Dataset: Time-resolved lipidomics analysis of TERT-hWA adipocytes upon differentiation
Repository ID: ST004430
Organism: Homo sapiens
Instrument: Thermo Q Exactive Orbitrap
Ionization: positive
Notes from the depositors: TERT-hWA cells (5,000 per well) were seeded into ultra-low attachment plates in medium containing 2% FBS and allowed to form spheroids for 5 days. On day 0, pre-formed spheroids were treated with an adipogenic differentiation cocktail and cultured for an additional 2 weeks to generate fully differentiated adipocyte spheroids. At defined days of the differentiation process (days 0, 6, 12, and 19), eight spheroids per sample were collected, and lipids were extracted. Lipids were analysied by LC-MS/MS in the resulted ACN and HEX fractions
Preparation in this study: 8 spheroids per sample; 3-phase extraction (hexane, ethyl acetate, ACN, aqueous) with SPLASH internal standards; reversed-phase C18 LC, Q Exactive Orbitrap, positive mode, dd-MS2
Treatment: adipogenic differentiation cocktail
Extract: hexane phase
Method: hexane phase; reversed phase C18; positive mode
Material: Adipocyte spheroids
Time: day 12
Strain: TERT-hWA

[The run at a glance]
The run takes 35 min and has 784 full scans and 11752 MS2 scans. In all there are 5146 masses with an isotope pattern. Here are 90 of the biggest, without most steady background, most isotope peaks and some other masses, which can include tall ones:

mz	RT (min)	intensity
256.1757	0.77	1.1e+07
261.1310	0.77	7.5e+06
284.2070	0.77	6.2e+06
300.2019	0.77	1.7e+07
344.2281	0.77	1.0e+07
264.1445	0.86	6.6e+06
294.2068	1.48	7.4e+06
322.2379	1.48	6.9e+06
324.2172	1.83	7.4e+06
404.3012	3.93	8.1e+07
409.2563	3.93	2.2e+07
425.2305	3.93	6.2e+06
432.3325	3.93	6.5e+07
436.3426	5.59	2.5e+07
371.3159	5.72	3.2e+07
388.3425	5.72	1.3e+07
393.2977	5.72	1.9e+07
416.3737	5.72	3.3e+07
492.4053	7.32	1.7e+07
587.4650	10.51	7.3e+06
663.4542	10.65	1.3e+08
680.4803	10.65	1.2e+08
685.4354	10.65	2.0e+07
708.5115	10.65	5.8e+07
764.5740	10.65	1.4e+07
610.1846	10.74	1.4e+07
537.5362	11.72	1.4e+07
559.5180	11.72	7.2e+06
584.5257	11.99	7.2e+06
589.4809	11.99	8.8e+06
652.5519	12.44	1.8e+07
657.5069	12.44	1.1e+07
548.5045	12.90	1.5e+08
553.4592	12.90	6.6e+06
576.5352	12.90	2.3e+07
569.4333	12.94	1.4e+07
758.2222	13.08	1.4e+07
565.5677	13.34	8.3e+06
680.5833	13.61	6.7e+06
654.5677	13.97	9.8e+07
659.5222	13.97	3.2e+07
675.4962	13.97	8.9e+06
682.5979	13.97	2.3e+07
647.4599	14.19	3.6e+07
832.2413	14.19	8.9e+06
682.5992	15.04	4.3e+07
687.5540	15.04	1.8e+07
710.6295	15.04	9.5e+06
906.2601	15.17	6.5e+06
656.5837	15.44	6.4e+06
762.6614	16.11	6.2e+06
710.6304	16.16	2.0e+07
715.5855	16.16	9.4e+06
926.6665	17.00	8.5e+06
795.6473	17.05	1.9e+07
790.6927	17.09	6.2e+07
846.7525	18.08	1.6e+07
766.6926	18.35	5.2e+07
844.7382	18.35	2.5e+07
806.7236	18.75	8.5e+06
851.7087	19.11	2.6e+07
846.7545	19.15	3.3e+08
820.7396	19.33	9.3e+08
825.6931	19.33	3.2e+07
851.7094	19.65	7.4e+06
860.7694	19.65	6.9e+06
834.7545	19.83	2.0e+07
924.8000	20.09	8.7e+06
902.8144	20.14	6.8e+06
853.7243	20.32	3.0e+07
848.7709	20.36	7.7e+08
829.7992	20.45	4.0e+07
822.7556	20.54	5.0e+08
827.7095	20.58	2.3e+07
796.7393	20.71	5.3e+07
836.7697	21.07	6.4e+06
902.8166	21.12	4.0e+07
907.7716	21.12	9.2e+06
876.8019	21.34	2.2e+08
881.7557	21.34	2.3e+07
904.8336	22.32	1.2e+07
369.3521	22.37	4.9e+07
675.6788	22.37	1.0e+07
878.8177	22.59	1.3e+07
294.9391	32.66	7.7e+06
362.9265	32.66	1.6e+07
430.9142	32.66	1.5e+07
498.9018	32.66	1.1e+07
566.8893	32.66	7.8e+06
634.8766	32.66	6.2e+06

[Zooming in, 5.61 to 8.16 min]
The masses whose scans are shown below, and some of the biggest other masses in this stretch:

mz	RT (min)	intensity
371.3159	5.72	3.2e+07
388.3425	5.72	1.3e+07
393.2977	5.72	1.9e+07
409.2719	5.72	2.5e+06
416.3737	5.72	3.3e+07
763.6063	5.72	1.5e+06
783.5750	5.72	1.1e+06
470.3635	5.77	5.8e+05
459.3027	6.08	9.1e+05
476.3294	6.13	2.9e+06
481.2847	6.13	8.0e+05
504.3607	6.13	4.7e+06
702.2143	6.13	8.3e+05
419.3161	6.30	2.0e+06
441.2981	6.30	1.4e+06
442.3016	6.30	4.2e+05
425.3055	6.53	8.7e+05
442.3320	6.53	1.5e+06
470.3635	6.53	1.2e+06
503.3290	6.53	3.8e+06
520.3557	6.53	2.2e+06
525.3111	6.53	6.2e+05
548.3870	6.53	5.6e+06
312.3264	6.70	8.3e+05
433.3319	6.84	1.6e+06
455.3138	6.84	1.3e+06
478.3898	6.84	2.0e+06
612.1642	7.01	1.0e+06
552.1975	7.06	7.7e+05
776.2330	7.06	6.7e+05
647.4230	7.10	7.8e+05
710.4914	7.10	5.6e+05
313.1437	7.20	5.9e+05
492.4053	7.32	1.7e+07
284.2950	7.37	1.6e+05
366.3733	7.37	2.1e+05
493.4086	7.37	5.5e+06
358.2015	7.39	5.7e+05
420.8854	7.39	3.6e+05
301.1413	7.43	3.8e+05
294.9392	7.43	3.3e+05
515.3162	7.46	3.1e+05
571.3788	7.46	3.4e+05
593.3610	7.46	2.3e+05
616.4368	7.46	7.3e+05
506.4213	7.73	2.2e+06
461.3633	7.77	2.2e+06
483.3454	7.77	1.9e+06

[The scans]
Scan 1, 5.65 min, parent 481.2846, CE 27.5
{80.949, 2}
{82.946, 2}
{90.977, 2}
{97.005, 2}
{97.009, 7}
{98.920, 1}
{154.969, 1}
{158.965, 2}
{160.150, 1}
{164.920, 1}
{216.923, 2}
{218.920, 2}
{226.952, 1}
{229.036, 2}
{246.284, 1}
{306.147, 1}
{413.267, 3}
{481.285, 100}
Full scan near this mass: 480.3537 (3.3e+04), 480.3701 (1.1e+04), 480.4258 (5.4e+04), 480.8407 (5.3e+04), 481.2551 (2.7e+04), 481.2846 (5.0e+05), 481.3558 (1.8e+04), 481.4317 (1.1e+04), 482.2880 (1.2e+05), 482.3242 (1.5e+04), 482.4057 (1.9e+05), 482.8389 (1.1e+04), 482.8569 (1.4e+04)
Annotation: Tentative composition C28H43NaO3P+. Another ion of the same compound would help confirm this.

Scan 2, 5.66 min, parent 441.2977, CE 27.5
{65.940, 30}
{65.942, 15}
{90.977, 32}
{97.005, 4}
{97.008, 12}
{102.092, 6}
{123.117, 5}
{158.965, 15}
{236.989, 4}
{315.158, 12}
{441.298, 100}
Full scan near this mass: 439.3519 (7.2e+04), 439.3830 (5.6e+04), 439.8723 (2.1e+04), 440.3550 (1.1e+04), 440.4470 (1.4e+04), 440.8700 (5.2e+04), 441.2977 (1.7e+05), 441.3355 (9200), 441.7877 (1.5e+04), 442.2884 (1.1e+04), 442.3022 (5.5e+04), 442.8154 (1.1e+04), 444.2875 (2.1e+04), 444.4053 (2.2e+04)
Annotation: Composition C26H42NaO4+; not identified further. This scan alone may not settle the call.

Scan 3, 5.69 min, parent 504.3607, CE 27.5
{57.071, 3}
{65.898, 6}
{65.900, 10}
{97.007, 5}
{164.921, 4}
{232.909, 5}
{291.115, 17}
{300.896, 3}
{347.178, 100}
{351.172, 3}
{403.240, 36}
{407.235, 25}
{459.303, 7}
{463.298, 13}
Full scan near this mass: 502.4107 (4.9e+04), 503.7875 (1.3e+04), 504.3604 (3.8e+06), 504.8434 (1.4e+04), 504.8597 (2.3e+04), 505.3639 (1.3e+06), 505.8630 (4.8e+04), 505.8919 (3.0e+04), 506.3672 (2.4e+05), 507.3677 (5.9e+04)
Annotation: Ranked ion formulas (unconfirmed): C30H51NO3P+ 0.27.

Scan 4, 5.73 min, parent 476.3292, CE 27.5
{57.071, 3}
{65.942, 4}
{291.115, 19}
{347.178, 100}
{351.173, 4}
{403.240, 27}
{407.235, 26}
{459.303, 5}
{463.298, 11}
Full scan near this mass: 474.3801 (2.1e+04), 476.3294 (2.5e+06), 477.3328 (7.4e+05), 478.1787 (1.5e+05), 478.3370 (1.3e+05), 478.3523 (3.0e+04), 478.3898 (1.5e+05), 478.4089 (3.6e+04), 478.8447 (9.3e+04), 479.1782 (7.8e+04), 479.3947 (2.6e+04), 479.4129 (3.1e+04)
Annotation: Elutes with scan 1, and together they fit one molecule, C28H43O3P, as [M+Na]+ there and [M+NH4]+ here. Tentatively bis(2,4-ditert-butylphenyl) hydrogen phosphite, CC(C)(C)c1ccc(OP(O)Oc2ccc(C(C)(C)C)cc2C(C)(C)C)c(C(C)(C)C)c1 (C28H43O3P, [M+NH4]+). Estimated probability 0.57.
Chance of each structure for C28H43O3P [M+NH4]+:
- bis(2,4-ditert-butylphenyl) hydrogen phosphite, CC(C)(C)c1ccc(OP(O)Oc2ccc(C(C)(C)C)cc2C(C)(C)C)c(C(C)(C)C)c1 0.57
- other 0.43
Annotated peaks:
- 291.115 = C16H20O3P+
- 347.178 = C20H28O3P+
- 403.240 = C24H36O3P+ loss of C4H11N
- 459.303 = C28H44O3P+ loss of NH3

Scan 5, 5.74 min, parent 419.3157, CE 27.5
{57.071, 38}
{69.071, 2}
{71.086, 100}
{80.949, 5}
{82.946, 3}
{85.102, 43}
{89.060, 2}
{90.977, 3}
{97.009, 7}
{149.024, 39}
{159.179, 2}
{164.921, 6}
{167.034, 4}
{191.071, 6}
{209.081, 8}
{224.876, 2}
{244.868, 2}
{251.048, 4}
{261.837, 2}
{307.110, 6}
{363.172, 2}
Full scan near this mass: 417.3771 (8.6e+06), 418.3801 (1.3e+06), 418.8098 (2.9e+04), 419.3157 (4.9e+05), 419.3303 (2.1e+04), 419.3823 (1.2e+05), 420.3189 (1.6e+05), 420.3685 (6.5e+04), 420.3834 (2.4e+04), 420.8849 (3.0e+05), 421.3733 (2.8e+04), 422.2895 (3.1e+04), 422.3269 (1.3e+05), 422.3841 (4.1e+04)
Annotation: Ranked ion formulas (unconfirmed): C26H43O4+ 0.85. Top candidate: [M+H]+ of C26H42O4. Assuming C26H43O4+: fragment formulas: 209.081 C11H13O4+, 191.071 C11H11O3+, 149.024 C8H5O3+, 85.102 C6H13+, 71.086 C5H11+, 57.071 C4H9+. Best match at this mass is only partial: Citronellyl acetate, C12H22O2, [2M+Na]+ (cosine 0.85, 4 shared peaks).

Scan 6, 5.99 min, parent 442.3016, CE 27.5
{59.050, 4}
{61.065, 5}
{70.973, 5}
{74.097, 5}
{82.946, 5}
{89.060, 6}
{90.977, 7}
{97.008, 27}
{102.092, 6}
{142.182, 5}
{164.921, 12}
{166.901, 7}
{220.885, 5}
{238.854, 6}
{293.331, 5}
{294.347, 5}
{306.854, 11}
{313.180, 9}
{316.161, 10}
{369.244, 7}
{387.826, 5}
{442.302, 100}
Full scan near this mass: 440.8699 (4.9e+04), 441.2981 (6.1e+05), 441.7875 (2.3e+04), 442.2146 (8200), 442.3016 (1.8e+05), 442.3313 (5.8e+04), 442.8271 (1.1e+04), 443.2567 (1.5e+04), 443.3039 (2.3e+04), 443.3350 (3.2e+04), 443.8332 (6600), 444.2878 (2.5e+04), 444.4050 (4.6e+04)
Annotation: Composition C26H42NaO4+; not identified further. What was isolated is the M+1 isotope of that ion.

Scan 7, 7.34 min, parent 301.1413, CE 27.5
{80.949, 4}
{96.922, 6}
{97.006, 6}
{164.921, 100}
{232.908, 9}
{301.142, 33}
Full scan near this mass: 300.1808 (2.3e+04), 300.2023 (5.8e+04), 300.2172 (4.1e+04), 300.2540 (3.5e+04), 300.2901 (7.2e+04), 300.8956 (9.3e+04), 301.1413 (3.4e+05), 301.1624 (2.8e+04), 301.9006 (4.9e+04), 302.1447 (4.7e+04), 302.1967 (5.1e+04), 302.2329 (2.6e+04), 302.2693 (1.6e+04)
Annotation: Composition C16H22NaO4+; not identified further. Another ion of the same compound would help confirm this. Much of the strong signal is not assigned to this ion.

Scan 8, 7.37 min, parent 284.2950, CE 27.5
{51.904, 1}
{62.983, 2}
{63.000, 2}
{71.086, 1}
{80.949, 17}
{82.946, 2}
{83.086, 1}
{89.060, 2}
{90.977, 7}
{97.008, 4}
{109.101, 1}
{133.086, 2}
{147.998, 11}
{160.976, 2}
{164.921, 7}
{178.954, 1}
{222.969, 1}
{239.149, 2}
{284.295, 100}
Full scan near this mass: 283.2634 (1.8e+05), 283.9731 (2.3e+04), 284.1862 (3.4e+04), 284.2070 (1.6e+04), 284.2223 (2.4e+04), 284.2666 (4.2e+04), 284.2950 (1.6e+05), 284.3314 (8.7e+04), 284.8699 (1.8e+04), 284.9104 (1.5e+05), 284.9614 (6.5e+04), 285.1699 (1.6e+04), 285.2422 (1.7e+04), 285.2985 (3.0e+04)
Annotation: Tentative composition C18H38NO+. This spectrum alone may not be enough to confirm it. The spectrum may be mixed.

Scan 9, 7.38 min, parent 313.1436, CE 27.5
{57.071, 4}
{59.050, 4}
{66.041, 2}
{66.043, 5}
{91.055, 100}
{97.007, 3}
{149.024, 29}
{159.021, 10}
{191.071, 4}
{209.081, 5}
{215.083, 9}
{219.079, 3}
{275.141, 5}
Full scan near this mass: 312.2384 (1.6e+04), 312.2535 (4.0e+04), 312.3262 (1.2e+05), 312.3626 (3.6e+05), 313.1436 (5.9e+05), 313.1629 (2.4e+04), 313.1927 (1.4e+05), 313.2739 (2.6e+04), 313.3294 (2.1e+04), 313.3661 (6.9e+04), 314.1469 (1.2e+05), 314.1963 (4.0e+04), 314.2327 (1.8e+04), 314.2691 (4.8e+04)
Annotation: Likely Benzyl butyl phthalate, CCCCOC(=O)c1ccccc1C(=O)OCc1ccccc1 or a close isomer (C19H20O4, [M+H]+). Estimated probability 0.83.
Annotated peaks:
- 91.055 = C7H7+
- 149.024 = C8H5O3+
- 191.071 = C11H11O3+
- 209.081 = C11H13O4+

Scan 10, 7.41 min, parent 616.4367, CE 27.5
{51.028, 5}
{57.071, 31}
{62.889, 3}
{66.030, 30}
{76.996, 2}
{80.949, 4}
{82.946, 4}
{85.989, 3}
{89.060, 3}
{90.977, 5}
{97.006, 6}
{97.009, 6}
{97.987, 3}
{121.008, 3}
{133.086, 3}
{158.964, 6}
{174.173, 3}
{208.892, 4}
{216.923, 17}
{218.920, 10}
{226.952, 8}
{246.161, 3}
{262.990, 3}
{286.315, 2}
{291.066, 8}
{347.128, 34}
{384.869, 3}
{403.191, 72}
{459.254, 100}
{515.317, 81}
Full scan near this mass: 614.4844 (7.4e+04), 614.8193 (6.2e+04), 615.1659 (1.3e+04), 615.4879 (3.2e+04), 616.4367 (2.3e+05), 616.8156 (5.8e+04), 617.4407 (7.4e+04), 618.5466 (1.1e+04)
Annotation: Ranked ion formulas (unconfirmed): C40H58NO4+ 0.48.

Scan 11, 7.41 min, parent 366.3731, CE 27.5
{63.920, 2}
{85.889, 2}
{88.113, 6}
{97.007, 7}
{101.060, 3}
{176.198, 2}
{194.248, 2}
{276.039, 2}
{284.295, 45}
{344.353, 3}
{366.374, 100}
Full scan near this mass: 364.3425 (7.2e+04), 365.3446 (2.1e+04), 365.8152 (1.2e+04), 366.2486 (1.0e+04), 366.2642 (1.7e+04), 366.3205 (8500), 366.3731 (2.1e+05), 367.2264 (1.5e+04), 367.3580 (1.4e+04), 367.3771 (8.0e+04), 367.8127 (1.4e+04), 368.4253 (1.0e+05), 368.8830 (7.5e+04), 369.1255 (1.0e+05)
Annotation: Ranked ion formulas (unconfirmed): C24H48NO+ 0.76. Top candidate: [M+H]+ of C24H47NO. Assuming C24H48NO+: assigned product ions: 284.295 C18H38NO+, 88.113 C5H14N+.

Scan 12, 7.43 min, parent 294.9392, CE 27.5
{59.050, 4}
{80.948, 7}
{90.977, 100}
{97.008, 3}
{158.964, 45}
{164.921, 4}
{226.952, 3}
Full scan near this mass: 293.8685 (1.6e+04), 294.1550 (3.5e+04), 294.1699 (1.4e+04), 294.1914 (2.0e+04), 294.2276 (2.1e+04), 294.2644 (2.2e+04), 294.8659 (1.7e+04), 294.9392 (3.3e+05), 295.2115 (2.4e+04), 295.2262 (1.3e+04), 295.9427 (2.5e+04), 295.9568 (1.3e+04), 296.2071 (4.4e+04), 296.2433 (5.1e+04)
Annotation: Reads as salt cluster ion. Estimated probability 0.80.

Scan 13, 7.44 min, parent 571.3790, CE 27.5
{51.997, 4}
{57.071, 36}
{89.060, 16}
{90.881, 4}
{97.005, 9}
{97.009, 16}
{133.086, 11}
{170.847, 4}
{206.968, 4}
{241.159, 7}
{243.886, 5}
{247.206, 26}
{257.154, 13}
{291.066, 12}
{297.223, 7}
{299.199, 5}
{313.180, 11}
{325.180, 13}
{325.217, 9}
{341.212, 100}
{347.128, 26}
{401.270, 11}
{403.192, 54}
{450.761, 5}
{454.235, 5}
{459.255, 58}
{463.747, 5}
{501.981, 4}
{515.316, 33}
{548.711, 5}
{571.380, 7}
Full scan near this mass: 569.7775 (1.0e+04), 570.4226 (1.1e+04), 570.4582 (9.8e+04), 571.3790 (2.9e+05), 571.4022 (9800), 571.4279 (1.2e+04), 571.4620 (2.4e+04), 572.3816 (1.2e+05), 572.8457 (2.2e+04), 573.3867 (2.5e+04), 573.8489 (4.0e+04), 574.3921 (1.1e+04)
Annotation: Small ions: 133.086 C6H13O3+, 89.060 C4H9O2+. Possible markers: 89.060 (polyethylene glycol unit).

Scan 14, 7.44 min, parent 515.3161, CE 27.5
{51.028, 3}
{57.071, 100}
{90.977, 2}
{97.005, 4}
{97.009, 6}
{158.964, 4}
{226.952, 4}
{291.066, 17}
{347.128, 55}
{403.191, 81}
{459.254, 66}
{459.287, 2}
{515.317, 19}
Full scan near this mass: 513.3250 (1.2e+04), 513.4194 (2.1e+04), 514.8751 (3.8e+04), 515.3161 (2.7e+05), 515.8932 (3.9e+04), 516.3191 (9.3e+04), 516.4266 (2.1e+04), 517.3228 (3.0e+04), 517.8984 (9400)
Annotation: Tentative composition C34H43O4+. Estimated probability 0.57.
Annotated peaks:
- 57.071 = C4H9+
- 291.066 = C18H11O4+
- 347.128 = C22H19O4+
- 403.191 = C26H27O4+
- 459.254 = C30H35O4+ loss of C4H8
- 515.317 = C34H43O4+ (precursor)

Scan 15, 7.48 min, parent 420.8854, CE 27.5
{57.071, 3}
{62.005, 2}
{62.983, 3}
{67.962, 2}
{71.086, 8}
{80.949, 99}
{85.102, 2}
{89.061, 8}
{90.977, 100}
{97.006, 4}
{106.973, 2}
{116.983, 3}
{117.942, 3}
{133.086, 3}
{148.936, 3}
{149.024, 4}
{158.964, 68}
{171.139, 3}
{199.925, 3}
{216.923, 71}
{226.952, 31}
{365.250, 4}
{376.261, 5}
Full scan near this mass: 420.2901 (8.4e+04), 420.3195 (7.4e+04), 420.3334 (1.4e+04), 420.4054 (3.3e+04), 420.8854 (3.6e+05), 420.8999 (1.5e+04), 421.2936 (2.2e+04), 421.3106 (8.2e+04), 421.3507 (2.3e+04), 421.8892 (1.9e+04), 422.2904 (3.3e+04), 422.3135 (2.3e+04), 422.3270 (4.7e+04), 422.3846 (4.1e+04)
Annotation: Reads as inorganic or metal-containing ion. Estimated probability 0.80.

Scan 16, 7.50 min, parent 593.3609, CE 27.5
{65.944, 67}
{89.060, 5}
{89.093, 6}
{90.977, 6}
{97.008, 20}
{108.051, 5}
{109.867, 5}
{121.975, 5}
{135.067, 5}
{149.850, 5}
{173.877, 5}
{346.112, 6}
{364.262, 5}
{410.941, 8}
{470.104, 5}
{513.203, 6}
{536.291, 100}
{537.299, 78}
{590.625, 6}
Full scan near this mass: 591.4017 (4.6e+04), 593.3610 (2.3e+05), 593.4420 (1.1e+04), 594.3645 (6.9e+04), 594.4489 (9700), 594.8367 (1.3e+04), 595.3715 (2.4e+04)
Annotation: Precursor loses C4H8 to 537.299. Small ions: 135.067 C6H7N4+, 89.060 C4H9O2+.

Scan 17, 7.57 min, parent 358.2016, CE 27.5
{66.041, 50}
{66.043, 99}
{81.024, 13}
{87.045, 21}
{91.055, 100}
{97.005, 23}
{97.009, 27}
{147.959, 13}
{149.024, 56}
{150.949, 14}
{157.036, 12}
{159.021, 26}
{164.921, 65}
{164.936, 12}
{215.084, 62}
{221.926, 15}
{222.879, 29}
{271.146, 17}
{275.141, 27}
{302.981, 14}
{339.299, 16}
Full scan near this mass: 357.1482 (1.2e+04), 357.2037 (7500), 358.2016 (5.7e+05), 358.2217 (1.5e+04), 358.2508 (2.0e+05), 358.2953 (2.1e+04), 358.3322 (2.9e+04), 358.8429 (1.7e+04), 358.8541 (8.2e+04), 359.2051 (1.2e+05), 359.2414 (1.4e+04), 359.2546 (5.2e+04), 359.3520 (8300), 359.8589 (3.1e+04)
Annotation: Tentative composition C21H28NO4+. This spectrum alone may not be enough to confirm it. Much of the strong signal is not assigned to this ion.

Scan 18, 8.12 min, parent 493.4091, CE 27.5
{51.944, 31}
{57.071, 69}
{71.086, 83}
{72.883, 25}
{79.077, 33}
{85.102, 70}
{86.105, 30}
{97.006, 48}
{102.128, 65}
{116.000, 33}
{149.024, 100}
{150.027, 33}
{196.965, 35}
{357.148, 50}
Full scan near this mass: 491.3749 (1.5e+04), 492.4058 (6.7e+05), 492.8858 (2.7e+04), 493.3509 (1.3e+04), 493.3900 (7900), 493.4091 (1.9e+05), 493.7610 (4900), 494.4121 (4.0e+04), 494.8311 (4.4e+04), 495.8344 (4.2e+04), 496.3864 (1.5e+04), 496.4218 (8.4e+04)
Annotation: Tentative composition C30H54NO4+. What was isolated is the M+1 isotope of that ion. Estimated probability 0.83.

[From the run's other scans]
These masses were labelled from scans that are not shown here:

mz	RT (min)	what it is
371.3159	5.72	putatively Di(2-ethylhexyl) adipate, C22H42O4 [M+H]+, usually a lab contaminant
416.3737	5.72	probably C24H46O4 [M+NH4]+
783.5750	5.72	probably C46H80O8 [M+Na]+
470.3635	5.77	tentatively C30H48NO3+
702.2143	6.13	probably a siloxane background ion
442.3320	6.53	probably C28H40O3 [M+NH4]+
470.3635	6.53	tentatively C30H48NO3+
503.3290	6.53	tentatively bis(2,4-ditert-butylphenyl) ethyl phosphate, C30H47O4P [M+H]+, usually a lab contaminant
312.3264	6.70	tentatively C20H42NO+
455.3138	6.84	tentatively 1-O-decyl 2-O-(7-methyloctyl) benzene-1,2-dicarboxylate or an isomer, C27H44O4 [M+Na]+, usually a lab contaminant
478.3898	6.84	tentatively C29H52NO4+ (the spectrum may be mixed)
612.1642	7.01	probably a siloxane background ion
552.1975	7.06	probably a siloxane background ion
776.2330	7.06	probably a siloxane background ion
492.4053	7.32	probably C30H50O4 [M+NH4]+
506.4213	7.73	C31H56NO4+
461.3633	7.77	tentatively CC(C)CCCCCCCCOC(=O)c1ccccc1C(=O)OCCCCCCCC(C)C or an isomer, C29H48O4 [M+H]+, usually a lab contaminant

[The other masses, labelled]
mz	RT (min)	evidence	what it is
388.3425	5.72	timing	probably [M+NH4]+ of the molecule that gives 371.3159 (putatively Di(2-ethylhexyl) adipate), usually a lab contaminant
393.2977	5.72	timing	probably [M+Na]+ of the molecule that gives 371.3159 (putatively Di(2-ethylhexyl) adipate), usually a lab contaminant
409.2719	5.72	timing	probably [M+K]+ of the molecule that gives 371.3159 (putatively Di(2-ethylhexyl) adipate), usually a lab contaminant
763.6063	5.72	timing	probably [2M+Na]+ of the molecule that gives 371.3159 (putatively Di(2-ethylhexyl) adipate), usually a lab contaminant
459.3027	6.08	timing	probably [M+H]+ of the molecule that gives 476.3294 (C28H43O3P), usually a lab contaminant
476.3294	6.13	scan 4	tentatively bis(2,4-ditert-butylphenyl) hydrogen phosphite, C28H43O3P [M+NH4]+, usually a lab contaminant
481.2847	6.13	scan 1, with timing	probably [M+Na]+ of the molecule that gives 476.3294 (C28H43O3P), usually a lab contaminant
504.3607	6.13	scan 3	unlabelled
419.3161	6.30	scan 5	unlabelled
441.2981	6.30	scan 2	probably C26H42NaO4+
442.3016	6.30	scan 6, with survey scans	probably an isotope peak of 441.2981
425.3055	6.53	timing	probably [M+H]+ of the molecule that gives 442.3320 (C28H40O3)
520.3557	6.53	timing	probably [M+NH4]+ of the molecule that gives 503.3290 (tentatively bis(2,4-ditert-butylphenyl) ethyl phosphate), usually a lab contaminant
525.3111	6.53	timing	probably [M+Na]+ of the molecule that gives 503.3290 (tentatively bis(2,4-ditert-butylphenyl) ethyl phosphate), usually a lab contaminant
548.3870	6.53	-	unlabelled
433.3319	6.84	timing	probably [M+H]+ of the molecule that gives 455.3138 (C27H44O4), usually a lab contaminant
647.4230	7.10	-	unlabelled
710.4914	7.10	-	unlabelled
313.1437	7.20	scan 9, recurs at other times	likely Benzyl butyl phthalate or an isomer, C19H20O4 [M+H]+, usually a lab contaminant (perhaps background, or a peak's tail)
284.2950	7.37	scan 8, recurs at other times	tentatively C18H38NO+ (the spectrum may be mixed) (perhaps background, or a peak's tail)
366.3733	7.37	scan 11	unlabelled
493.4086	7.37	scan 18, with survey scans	probably an isotope peak of 492.4053
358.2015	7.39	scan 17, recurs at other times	tentatively C21H28NO4+ (the spectrum may be mixed) (perhaps background, or a peak's tail)
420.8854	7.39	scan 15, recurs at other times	probably an inorganic or metal-containing ion (perhaps background, or a peak's tail)
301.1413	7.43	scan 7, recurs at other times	probably C16H22NaO4+ (the spectrum may be mixed) (perhaps background, or a peak's tail)
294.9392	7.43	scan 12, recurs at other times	probably a salt cluster ion (perhaps background, or a peak's tail)
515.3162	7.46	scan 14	tentatively C34H43O4+
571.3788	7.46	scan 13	unlabelled
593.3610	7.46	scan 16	unlabelled
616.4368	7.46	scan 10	unlabelled
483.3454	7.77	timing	probably [M+Na]+ of the molecule that gives 461.3633 (C29H48O4), usually a lab contaminant

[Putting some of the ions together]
- At 5.72 min, 5 masses probably come from one molecule, putatively Di(2-ethylhexyl) adipate (C22H42O4), usually a lab contaminant: 371.3159 [M+H]+, 393.2977 [M+Na]+, 388.3425 [M+NH4]+, 409.2719 [M+K]+ and 763.6063 [2M+Na]+.
- At 6.13 min, 3 masses probably come from one molecule, tentatively bis(2,4-ditert-butylphenyl) hydrogen phosphite (C28H43O3P), usually a lab contaminant: 476.3294 [M+NH4]+, 459.3027 [M+H]+ and 481.2847 [M+Na]+.
- At 6.53 min, 3 masses probably come from one molecule, tentatively bis(2,4-ditert-butylphenyl) ethyl phosphate (C30H47O4P), usually a lab contaminant: 503.3290 [M+H]+, 525.3111 [M+Na]+ and 520.3557 [M+NH4]+.
- At 6.53 min, 2 masses probably come from one molecule, C28H40O3: 442.3320 [M+NH4]+ and 425.3055 [M+H]+.
- At 6.84 min, 2 masses probably come from one molecule, tentatively 1-O-decyl 2-O-(7-methyloctyl) benzene-1,2-dicarboxylate or an isomer (C27H44O4), usually a lab contaminant: 455.3138 [M+Na]+ and 433.3319 [M+H]+.
- At 7.77 min, 2 masses probably come from one molecule, tentatively CC(C)CCCCCCCCOC(=O)c1ccccc1C(=O)OCCCCCCCC(C)C or an isomer (C29H48O4), usually a lab contaminant: 461.3633 [M+H]+ and 483.3454 [M+Na]+.